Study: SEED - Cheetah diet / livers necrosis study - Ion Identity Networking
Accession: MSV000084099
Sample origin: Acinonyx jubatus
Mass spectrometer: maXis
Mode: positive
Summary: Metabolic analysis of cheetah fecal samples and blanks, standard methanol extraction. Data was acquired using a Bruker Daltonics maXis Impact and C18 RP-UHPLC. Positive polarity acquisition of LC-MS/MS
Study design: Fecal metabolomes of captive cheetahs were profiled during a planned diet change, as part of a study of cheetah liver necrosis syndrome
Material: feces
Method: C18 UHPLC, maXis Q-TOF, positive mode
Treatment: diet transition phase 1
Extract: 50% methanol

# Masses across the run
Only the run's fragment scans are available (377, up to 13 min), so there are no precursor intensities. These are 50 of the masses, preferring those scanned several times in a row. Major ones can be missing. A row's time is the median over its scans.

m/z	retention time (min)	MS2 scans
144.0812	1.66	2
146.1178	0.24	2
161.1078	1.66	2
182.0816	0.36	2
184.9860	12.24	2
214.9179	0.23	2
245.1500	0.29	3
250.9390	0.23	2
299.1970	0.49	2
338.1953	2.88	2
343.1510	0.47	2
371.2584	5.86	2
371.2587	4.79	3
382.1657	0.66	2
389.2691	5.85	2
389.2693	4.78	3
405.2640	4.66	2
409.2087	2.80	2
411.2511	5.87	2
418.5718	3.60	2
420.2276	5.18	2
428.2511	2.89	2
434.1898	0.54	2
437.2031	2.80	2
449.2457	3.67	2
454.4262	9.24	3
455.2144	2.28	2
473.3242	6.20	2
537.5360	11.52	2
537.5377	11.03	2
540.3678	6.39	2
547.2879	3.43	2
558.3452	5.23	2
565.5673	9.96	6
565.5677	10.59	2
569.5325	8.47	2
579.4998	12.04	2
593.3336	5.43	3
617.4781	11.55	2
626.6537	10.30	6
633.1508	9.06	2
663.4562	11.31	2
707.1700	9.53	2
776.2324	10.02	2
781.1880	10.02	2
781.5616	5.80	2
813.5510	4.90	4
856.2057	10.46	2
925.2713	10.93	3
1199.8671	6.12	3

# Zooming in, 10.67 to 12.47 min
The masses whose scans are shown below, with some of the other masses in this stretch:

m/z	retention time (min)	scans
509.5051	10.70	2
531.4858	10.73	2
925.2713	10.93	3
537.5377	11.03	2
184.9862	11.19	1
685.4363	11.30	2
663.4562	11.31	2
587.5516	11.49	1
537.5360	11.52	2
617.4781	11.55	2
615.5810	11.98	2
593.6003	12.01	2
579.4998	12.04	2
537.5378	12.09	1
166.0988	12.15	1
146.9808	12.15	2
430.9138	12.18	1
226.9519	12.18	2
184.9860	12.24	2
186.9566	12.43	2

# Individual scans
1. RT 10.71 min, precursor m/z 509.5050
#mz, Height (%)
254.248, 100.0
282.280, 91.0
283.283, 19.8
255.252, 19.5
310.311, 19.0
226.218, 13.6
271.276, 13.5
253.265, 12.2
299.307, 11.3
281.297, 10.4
Tentatively N-[2-(tetradecanoylamino)ethyl]hexadecanamide, CCCCCCCCCCCCCCCC(=O)NCCNC(=O)CCCCCCCCCCCCC or a related isomer (C32H64N2O2, [M+H]+). Estimated probability 0.50. Class: Fatty Acyls.
Peak assignments:
310.311 C20H40NO+ (loss of C12H25NO)
299.307 C18H39N2O+
282.280 C18H36NO+
281.297 C18H37N2+
271.276 C16H35N2O+
254.248 C16H32NO+
253.265 C16H33N2+
226.218 C14H28NO+

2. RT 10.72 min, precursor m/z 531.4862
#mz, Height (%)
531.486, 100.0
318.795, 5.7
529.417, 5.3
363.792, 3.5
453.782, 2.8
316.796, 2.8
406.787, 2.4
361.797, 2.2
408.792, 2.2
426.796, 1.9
Comes out with scan 1, and together they fit one molecule, C32H64N2O2, as [M+H]+ there and [M+Na]+ here. That would make the ion C32H64N2NaO2+.

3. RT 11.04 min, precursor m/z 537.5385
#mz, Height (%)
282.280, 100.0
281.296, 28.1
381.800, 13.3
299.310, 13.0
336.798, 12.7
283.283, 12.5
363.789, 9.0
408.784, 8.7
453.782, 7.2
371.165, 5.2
Tentatively N-[2-(hexadecanoylamino)ethyl]hexadecanamide, CCCCCCCCCCCCCCCC(=O)NCCNC(=O)CCCCCCCCCCCCCCC or a related isomer (C34H68N2O2, [M+H]+). This scan alone may not settle the call. Estimated probability 0.55.
Peak assignments:
282.280 C18H36NO+
281.296 C18H37N2+

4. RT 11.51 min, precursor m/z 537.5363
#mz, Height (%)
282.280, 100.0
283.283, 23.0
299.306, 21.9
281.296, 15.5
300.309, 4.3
Tentatively N-[2-(hexadecanoylamino)ethyl]hexadecanamide, CCCCCCCCCCCCCCCC(=O)NCCNC(=O)CCCCCCCCCCCCCCC or a related isomer (C34H68N2O2, [M+H]+). Estimated probability 0.68.
Peak assignments:
299.306 C18H39N2O+
282.280 C18H36NO+
281.296 C18H37N2+

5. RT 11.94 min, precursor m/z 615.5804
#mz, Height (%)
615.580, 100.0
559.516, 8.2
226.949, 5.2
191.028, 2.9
Likely inorganic or metal-containing ion. This scan alone may not settle the call. Estimated probability 0.78.

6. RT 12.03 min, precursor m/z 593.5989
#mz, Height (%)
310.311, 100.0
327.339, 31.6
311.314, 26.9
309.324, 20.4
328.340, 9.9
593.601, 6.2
Best ion formula, uncertain: C38H77N2O2+. The call may need more than this one scan. Estimated probability 0.81.
Peak assignments:
593.601 precursor
327.339 C20H43N2O+
310.311 C20H40NO+
Candidates for C38H76N2O2 [M+H]+, with the chance of each:
CCCCCCCCCCCCCCCCCC(=O)NCCNC(=O)CCCCCCCCCCCCCCCCC (0.52)
N-(2-aminoethyl)-N-octadecanoyloctadecanamide, CCCCCCCCCCCCCCCCCC(=O)N(CCN)C(=O)CCCCCCCCCCCCCCCCC (0.03)
not listed (0.45)

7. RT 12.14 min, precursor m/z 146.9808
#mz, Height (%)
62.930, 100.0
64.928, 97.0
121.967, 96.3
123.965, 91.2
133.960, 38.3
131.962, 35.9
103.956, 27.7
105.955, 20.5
Likely inorganic or metal-containing ion. Estimated probability 0.80.

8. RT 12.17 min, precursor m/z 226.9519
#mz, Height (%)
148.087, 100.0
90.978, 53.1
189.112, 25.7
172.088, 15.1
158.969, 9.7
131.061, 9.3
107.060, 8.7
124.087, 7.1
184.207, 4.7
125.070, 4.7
Likely salt cluster ion. This scan alone may not settle the call. Estimated probability 0.78.

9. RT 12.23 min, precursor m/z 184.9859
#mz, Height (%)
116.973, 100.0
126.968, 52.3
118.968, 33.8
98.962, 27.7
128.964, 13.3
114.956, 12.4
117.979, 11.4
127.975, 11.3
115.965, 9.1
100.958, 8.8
Likely inorganic or metal-containing ion. Estimated probability 0.80.

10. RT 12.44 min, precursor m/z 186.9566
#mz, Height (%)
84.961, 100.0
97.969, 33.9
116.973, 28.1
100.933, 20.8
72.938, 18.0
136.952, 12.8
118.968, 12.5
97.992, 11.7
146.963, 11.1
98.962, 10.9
Likely inorganic or metal-containing ion. Estimated probability 0.80.

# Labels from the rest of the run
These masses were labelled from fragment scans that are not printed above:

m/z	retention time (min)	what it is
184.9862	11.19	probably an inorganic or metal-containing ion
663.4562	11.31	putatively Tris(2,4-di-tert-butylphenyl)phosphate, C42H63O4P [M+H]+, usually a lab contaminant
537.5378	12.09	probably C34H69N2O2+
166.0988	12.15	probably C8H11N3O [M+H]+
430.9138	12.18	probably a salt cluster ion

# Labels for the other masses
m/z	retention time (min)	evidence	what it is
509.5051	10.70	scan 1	tentatively N-[2-(tetradecanoylamino)ethyl]hexadecanamide or an isomer, C32H64N2O2 [M+H]+, usually a lab contaminant
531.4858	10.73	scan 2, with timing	probably [M+Na]+ of the molecule that gives 509.5051 (C32H64N2O2), usually a lab contaminant
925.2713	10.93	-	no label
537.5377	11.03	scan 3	tentatively N-[2-(hexadecanoylamino)ethyl]hexadecanamide or an isomer, C34H68N2O2 [M+H]+, usually a lab contaminant
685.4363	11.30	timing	probably [M+Na]+ of the molecule that gives 663.4562 (putatively Tris(2,4-di-tert-butylphenyl)phosphate), usually a lab contaminant
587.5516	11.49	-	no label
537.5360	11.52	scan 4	tentatively N-[2-(hexadecanoylamino)ethyl]hexadecanamide or an isomer, C34H68N2O2 [M+H]+, usually a lab contaminant
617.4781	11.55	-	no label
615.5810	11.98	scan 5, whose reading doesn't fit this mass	no label
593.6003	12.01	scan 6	tentatively C38H77N2O2+
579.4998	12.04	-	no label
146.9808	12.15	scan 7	probably an inorganic or metal-containing ion
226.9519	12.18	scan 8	probably a salt cluster ion
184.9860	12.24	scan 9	probably an inorganic or metal-containing ion
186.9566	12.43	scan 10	probably an inorganic or metal-containing ion

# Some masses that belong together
- At 10.70 min, 2 masses probably come from one molecule, tentatively N-[2-(tetradecanoylamino)ethyl]hexadecanamide or an isomer (C32H64N2O2), usually a lab contaminant: 509.5051 [M+H]+ and 531.4858 [M+Na]+.
- At 11.31 min, 2 masses probably come from one molecule, putatively Tris(2,4-di-tert-butylphenyl)phosphate (C42H63O4P), usually a lab contaminant: 663.4562 [M+H]+ and 685.4363 [M+Na]+.